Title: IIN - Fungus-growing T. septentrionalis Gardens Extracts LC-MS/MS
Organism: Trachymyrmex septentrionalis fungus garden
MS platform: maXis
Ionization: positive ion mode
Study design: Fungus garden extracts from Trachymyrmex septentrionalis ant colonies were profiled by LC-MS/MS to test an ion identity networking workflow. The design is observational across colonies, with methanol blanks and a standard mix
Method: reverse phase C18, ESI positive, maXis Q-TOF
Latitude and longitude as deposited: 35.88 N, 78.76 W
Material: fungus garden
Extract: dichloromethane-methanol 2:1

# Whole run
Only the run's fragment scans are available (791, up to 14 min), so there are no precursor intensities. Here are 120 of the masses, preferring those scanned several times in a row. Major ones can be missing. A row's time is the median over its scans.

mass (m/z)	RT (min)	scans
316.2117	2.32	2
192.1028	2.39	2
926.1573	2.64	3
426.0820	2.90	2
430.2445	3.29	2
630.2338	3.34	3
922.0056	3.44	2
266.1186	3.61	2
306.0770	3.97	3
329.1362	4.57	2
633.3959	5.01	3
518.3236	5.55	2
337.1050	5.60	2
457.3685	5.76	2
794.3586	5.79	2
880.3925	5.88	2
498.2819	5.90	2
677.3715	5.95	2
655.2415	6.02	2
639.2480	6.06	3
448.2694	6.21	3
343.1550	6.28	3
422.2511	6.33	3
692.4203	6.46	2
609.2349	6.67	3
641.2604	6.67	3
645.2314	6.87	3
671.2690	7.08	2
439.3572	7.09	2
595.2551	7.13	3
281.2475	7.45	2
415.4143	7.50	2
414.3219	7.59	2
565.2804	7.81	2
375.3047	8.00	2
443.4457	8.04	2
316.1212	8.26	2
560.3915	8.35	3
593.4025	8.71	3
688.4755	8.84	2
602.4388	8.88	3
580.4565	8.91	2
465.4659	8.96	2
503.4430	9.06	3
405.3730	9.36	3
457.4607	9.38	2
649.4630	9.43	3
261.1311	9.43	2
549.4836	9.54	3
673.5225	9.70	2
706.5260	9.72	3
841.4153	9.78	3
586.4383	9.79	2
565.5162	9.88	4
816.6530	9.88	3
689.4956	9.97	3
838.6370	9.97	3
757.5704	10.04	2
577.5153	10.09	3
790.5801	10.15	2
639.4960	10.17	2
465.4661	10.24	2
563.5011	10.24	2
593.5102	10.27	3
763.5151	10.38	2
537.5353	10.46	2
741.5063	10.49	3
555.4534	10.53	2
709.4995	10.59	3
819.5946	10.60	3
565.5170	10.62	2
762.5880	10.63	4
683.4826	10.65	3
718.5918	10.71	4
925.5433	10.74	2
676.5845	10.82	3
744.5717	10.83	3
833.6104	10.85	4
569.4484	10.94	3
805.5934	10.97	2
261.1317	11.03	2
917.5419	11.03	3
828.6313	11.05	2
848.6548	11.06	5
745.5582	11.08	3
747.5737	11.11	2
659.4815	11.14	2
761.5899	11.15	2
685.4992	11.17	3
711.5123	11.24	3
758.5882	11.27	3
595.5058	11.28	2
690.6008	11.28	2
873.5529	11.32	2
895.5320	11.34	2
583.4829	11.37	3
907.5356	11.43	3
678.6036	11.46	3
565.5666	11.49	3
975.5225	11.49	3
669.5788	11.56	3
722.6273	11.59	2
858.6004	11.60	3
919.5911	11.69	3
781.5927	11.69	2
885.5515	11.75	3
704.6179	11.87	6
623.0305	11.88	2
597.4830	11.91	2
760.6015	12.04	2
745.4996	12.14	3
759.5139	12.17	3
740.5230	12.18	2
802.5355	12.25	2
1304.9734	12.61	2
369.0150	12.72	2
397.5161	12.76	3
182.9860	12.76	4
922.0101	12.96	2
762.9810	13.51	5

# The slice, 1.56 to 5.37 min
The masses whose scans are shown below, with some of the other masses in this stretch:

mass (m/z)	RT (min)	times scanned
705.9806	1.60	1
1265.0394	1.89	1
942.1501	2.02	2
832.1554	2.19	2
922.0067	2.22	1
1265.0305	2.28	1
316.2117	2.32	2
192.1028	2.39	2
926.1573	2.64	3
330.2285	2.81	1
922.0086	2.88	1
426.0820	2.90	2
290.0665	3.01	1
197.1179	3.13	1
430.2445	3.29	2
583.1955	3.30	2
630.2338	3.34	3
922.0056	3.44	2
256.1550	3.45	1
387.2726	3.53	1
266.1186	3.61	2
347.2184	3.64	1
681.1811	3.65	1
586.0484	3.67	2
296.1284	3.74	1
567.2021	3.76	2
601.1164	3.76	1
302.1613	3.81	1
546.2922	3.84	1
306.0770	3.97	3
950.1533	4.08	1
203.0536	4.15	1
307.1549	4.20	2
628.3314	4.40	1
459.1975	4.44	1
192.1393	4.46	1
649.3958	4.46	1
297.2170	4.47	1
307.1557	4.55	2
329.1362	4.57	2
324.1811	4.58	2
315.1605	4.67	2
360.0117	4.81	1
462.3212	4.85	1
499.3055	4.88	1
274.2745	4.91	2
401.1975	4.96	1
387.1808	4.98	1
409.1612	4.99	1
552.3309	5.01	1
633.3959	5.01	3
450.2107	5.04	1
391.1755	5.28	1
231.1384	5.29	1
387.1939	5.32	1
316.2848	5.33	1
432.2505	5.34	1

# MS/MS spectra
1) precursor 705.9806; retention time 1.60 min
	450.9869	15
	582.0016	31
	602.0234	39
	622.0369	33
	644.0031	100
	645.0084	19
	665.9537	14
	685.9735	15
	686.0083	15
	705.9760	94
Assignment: Precursor loses HF to 685.9735.

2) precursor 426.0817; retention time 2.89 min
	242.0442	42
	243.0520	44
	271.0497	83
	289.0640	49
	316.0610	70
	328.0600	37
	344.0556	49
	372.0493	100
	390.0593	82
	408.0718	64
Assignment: Precursor loses H2O to 408.0718, 2 H2O to 390.0593, 3 H2O to 372.0493.

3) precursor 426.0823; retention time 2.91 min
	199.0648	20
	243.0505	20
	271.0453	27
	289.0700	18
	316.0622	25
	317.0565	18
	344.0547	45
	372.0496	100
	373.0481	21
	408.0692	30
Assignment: Precursor loses 3 H2O to 372.0496. Candidate ion formulas, none certain: C16H21NNaO9S+, score 0.68. Top candidate: [M+Na]+ of C16H21NO9S. If C16H21NNaO9S+: peaks explained: 408.0692 C16H19NNaO8S+, 271.0453 C11H11O8+, 243.0505 C10H11O7+, 199.0648 C6H15O5S+.

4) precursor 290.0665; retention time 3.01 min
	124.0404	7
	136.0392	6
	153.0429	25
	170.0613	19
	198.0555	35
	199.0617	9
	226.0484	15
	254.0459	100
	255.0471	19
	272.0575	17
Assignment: Ion C14H12NO6+, likely [M+H]+ of C14H11NO6; structure open. (p = 0.98). Likely class: Benzene and substituted derivatives.
Peaks: 254.0459 = C14H8NO4+ (loss of 2 H2O); 226.0484 = C13H8NO3+ (loss of CH2O2 + H2O); 198.0555 = C12H8NO2+ (loss of C2H4O4); 170.0613 = C11H8NO+ (loss of C3H4O5); 136.0392 = C7H6NO2+ (loss of C7H6O4); 124.0404 = C6H6NO2+ (loss of C8H6O4)
Ranked candidates for C14H11NO6 [M+H]+: 5-(3-carboxy-4-hydroxyanilino)-2-hydroxybenzoic acid, O=C(O)c1cc(Nc2ccc(O)c(C(=O)O)c2)ccc1O, p=18%; none of these, p=82%

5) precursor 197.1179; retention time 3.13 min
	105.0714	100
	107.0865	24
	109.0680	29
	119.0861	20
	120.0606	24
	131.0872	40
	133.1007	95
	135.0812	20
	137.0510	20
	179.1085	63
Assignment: Ion C11H17O3+, likely [M+H]+ of C11H16O3; structure open. Some main peaks are unassigned, so the spectrum may be mixed.

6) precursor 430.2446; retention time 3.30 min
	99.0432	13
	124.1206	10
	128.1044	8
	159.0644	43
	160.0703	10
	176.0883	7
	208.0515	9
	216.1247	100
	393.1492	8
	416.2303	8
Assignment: [M+H]+ of C21H35NO8, probably COC(=O)CCC(=O)OCCN1C(C)(C)CC(OC(=O)CCC(=O)OC)CC1(C)C. This scan alone may not settle the call. (p = 0.73).
Peaks: 416.2303 = C20H34NO8+ (loss of CH2); 216.1247 = C10H18NO4+; 159.0644 = C7H11O4+ (*CCOC(=O)CCC(=O)OC); 99.0432 = C5H7O2+
Ranked candidates for C21H35NO8 [M+H]+: COC(=O)CCC(=O)OCCN1C(C)(C)CC(OC(=O)CCC(=O)OC)CC1(C)C, p=73%; none of these, p=27%

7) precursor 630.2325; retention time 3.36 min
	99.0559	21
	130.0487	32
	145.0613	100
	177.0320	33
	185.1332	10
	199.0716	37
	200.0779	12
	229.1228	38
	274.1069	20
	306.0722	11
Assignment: Small ions: 99.0559 C4H7N2O+.

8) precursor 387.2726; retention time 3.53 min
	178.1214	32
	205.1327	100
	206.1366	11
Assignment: The ion is C20H36N4NaO2+. (p = 0.98)

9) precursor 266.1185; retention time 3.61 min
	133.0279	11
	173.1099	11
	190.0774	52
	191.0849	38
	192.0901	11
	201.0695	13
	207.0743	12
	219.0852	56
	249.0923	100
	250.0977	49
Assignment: The ion is C17H16NO2+. (p = 0.99). Likely class: Aporphines.
Peaks: 249.0923 = C17H13O2+ (loss of NH3); 201.0695 = C16H9+; 191.0849 = C15H11+ (loss of C2H5NO2); 133.0279 = C8H5O2+ (loss of C9H11N)

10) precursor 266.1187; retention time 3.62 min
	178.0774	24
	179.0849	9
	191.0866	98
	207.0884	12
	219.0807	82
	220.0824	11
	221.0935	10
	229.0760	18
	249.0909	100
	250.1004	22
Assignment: The ion is C17H16NO2+. (p = 0.99). Likely class: Aporphines.
Peaks: 249.0909 = C17H13O2+ (loss of NH3); 219.0807 = C16H11O+ (loss of CH5NO); 191.0866 = C15H11+ (loss of C2H5NO2); 179.0849 = C14H11+ (loss of C3H5NO2)

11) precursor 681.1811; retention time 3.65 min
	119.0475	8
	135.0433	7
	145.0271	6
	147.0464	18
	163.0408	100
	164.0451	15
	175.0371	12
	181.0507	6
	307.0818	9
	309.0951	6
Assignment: Best ion formula, uncertain: C34H33O15+. Some main peaks are unassigned, so the spectrum may be mixed.

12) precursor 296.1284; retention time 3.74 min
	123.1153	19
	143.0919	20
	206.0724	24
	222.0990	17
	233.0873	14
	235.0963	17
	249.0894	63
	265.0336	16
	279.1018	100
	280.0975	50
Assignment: Best ion formula, uncertain: C18H18NO3+. (p = 0.69).
Peaks: 280.0975 = C17H14NO3+ (loss of CH4); 279.1018 = C18H15O3+ (loss of NH3); 249.0894 = C17H13O2+ (loss of CH5NO)

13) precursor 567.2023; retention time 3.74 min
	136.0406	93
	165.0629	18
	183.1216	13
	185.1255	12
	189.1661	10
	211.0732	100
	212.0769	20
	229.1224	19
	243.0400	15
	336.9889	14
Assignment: Unassigned.

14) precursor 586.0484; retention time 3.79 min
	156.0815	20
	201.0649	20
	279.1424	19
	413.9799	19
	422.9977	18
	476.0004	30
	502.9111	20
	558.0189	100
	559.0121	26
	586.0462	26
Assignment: Precursor loses C2H4 to 558.0189. Small ions: 156.0815 C11H10N+.

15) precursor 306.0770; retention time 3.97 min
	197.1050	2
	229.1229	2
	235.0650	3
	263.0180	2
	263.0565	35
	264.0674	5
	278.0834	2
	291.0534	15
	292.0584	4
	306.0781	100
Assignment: Ion C18H12NO4+, likely [M+H]+ of C18H11NO4; structure open. (p = 0.88).
Peaks: 306.0781 = C18H12NO4+ precursor; 264.0674 = C16H10NO3+ (loss of C2H2O)

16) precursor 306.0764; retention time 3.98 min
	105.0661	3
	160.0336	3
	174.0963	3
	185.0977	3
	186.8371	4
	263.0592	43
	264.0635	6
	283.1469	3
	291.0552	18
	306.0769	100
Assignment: Ion C18H12NO4+, likely [M+H]+ of C18H11NO4; structure open. This scan alone may not settle the call. (p = 0.86)

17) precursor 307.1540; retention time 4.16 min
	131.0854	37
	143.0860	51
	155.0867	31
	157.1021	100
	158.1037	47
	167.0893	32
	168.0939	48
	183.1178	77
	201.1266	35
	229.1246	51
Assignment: The ion is C17H23O5+.

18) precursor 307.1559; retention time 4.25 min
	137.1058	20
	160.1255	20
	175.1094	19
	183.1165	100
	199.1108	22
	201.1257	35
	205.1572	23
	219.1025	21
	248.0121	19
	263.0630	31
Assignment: Best ion formula, uncertain: C17H23O5+. This scan alone may not settle the call.

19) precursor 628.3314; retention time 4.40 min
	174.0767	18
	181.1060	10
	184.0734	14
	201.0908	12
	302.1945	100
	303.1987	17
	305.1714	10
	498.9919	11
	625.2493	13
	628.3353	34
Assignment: Candidate ion formulas, none certain: C29H51NNaO12+, score 0.11.

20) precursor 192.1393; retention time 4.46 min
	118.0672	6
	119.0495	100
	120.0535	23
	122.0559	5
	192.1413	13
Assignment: The ion is C12H18NO+. (p = 1.00).
Peaks: 119.0495 = C8H7O+ (loss of C4H11N)

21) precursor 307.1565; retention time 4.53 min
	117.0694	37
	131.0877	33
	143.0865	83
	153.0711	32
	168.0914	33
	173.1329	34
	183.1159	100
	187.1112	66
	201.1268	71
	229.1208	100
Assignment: Ion C17H23O5+, likely [M+H]+ of C17H22O5; structure open. This scan alone may not settle the call. (p = 0.81).
Peaks: 229.1208 = C15H17O2+ (loss of C2H6O3); 201.1268 = C14H17O+ (loss of C3H6O4); 187.1112 = C13H15O+ (loss of C4H8O4); 183.1159 = C14H15+ (loss of C3H8O5); 173.1329 = C13H17+ (loss of C4H6O5); 153.0711 = C12H9+; 143.0865 = C11H11+ (loss of C6H12O5); 117.0694 = C9H9+ (loss of C8H14O5)

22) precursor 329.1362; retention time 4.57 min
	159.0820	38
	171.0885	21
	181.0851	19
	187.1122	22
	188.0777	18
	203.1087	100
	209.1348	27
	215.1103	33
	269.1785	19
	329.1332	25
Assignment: Appears at about the same time as scan 21, and the two masses fit one molecule, C17H22O5, as [M+H]+ there and [M+Na]+ here. That would make the ion C17H22NaO5+.

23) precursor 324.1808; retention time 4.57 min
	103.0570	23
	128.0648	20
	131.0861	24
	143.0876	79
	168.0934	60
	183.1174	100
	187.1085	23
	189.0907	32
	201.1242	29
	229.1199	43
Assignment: Ion C17H26NO5+, likely [M+NH4]+ of C17H22O5; structure open. Some main peaks are unassigned, so the spectrum may be mixed.

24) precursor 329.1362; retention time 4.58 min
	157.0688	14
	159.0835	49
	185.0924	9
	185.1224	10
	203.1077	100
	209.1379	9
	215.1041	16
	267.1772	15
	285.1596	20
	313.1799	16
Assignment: Appears at about the same time as scan 21, and together they fit one molecule, C17H22O5, as [M+H]+ there and [M+Na]+ here. That would make the ion C17H22NaO5+.

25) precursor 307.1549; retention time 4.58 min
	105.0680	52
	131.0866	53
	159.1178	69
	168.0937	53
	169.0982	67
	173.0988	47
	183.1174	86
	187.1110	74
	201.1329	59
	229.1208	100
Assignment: Ion C17H23O5+, likely [M+H]+ of C17H22O5; structure open. (p = 0.88).
Peaks: 229.1208 = C15H17O2+ (loss of C2H6O3); 187.1110 = C13H15O+ (loss of C4H8O4); 183.1174 = C14H15+ (loss of C3H8O5); 159.1178 = C12H15+ (loss of C5H8O5); 131.0866 = C10H11+ (loss of C7H12O5)

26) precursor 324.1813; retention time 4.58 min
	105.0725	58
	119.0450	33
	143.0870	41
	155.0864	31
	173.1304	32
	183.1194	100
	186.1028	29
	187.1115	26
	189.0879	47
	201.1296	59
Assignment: The ion is C17H26NO5+. Some main peaks are unassigned, so the spectrum may be mixed.

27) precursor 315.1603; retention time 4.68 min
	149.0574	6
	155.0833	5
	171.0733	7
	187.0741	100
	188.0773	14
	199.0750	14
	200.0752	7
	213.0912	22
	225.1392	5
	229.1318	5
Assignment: Ion C19H23O4+, likely [M+H]+ of C19H22O4; structure open. This scan alone may not settle the call. (p = 0.77).
Peaks: 213.0912 = C14H13O2+ (loss of C5H10O2); 199.0750 = C13H11O2+ (loss of C6H12O2); 187.0741 = C12H11O2+ (loss of C7H12O2)

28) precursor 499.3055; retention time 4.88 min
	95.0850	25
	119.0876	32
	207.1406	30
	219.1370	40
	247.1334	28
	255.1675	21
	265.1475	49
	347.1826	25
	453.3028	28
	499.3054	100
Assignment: Best ion formula, uncertain: C30H43O6+. Some main peaks are unassigned, so the spectrum may be mixed.

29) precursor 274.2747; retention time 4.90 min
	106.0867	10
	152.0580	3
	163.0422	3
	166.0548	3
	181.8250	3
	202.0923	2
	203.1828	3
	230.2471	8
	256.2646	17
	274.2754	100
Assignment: Ion C16H36NO2+, likely [M+H]+ of C16H35NO2; structure open. (p = 0.87).
Peaks: 274.2754 = C16H36NO2+ precursor; 256.2646 = C16H34NO+ (loss of H2O); 230.2471 = C14H32NO+ (loss of C2H4O); 106.0867 = C4H12NO2+ (loss of C12H24)
Ranked candidates: Lauryldiethanolamine, CCCCCCCCCCCCN(CCO)CCO as [M+H]+, p=21%; Palmitic acid, CCCCCCCCCCCCCCCC(=O)O as [M+NH4]+, p=5%; none of these, p=74%

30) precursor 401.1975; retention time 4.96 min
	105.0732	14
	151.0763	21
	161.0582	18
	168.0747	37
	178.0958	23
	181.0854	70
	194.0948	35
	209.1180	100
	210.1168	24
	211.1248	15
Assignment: Ion C23H29O6+, likely [M+H]+ of C23H28O6; structure open. (p = 0.81).
Peaks: 209.1180 = C12H17O3+ (loss of C11H12O3); 181.0854 = C10H13O3+; 151.0763 = C9H11O2+

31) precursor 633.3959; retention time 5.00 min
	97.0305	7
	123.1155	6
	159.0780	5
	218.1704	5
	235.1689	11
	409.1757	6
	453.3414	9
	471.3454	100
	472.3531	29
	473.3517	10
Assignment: Ion C36H57O9+, likely [M+H]+ of C36H56O9; structure open. (p = 0.90). Likely class: Prenol lipids. This scan alone may not settle the call.
Peaks: 471.3454 = C30H47O4+ (loss of C6H10O5); 453.3414 = C23H49O8+ (loss of C13H8O); 235.1689 = C15H23O2+; 123.1155 = C9H15+
Ranked candidates for C36H56O9 [M+H]+: CC1(C(=O)OC2OC(CO)C(O)C(O)C2O)CCC2(C)CCC3(C)C(=CC(=O)C4C5(C)CCC(O)C(C)(C)C5CCC43C)C2C1, p=19%; CC1(C)CCC2(C(=O)OC3OC(CO)C(O)C(O)C3O)CCC3(C)C(=CC(=O)C4C5(C)CCC(O)C(C)(C)C5CCC43C)C2C1, p=12%; none of these, p=69%

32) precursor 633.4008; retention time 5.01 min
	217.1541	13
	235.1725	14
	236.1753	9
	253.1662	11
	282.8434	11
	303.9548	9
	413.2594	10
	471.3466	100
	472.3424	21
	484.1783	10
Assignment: Ion C36H57O9+, likely [M+H]+ of C36H56O9; structure open. This scan alone may not settle the call. (p = 0.72).
Peaks: 471.3466 = C30H47O4+ (loss of C6H10O5); 253.1662 = C11H25O6+
Ranked candidates for C36H56O9 [M+H]+: CC1(C(=O)OC2OC(CO)C(O)C(O)C2O)CCC2(C)CCC3(C)C(=CC(=O)C4C5(C)CCC(O)C(C)(C)C5CCC43C)C2C1, p=15%; CC1(C)CCC2(C(=O)OC3OC(CO)C(O)C(O)C3O)CCC3(C)C(=CC(=O)C4C5(C)CCC(O)C(C)(C)C5CCC43C)C2C1, p=4%; none of these, p=81%

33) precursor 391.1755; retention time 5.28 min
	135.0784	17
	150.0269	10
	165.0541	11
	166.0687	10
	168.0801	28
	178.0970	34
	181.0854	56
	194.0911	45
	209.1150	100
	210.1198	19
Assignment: The ion is C21H27O7+. This scan alone may not settle the call. Some main peaks are unassigned, so the spectrum may be mixed.

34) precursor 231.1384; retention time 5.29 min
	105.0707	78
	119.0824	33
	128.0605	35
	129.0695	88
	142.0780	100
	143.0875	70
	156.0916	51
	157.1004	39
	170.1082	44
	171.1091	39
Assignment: The ion is C15H19O2+. Some main peaks are unassigned, so the spectrum may be mixed.

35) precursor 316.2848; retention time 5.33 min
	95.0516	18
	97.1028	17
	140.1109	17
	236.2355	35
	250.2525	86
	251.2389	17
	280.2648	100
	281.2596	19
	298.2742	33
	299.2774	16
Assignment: Precursor loses H2O to 298.2742, 2 H2O to 280.2648. Candidate ion formulas, none certain: C18H38NO3+, score 0.87. Top candidate: [M+H]+ of C18H37NO3. If C18H38NO3+: fragments: 298.2742 C18H36NO2+, 280.2648 C18H34NO+, 251.2389 C17H31O+, 250.2525 C17H32N+, 236.2355 C16H30N+.

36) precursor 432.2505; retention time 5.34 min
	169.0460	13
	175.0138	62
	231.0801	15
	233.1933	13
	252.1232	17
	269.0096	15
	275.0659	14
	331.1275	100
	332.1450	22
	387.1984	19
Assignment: Best ion formula, uncertain: C24H30N7O+. Some main peaks are unassigned, so the spectrum may be mixed.

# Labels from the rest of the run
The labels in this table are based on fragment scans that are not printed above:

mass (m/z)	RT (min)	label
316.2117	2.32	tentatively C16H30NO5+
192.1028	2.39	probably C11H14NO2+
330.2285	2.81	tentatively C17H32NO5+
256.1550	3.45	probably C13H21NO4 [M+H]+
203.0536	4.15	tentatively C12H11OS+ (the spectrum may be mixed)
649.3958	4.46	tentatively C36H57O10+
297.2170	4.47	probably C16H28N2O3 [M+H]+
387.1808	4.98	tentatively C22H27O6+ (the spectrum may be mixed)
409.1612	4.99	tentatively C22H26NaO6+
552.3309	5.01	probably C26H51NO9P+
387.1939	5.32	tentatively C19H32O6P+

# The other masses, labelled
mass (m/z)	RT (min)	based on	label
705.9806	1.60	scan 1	unlabelled
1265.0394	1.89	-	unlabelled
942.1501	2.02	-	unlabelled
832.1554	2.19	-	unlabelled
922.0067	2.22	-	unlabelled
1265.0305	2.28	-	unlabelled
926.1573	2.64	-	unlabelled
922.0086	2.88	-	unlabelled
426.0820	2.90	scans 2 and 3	unlabelled
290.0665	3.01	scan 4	probably C14H11NO6 [M+H]+
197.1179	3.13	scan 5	probably C11H16O3 [M+H]+ (the spectrum may be mixed)
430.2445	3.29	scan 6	likely COC(=O)CCC(=O)OCCN1C(C)(C)CC(OC(=O)CCC(=O)OC)CC1(C)C, C21H35NO8 [M+H]+, usually a lab contaminant
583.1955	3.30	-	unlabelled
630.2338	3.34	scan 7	unlabelled
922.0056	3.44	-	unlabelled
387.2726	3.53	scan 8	C20H36N4NaO2+
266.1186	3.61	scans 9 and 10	C17H16NO2+
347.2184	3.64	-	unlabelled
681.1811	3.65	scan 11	tentatively C34H33O15+ (the spectrum may be mixed)
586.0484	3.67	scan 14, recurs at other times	unlabelled (perhaps background, or a peak's tail)
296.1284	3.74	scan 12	tentatively C18H18NO3+
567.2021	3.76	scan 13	unlabelled
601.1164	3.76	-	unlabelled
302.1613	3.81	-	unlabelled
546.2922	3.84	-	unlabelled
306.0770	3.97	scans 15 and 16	probably C18H11NO4 [M+H]+
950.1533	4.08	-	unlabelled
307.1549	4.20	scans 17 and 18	probably C17H23O5+
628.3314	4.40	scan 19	unlabelled
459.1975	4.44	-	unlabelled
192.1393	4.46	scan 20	C12H18NO+
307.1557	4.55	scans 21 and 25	probably C17H22O5 [M+H]+
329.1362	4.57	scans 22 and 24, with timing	probably [M+Na]+ of the molecule that gives 307.1557 (C17H22O5)
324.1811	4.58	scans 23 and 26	probably C17H22O5 [M+NH4]+ (the spectrum may be mixed)
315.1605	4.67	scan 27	probably C19H22O4 [M+H]+
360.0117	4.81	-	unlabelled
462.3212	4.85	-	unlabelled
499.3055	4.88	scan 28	tentatively C30H43O6+ (the spectrum may be mixed)
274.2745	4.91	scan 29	probably C16H35NO2 [M+H]+
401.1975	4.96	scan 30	probably C23H28O6 [M+H]+
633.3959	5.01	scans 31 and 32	probably C36H56O9 [M+H]+
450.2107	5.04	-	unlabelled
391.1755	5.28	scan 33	probably C21H27O7+ (the spectrum may be mixed)
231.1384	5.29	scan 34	probably C15H19O2+ (the spectrum may be mixed)
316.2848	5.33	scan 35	unlabelled
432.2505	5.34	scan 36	tentatively C24H30N7O+ (the spectrum may be mixed)

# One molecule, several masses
- At 4.55 min, 2 masses probably come from one molecule, C17H22O5: 307.1557 [M+H]+ and 329.1362 [M+Na]+.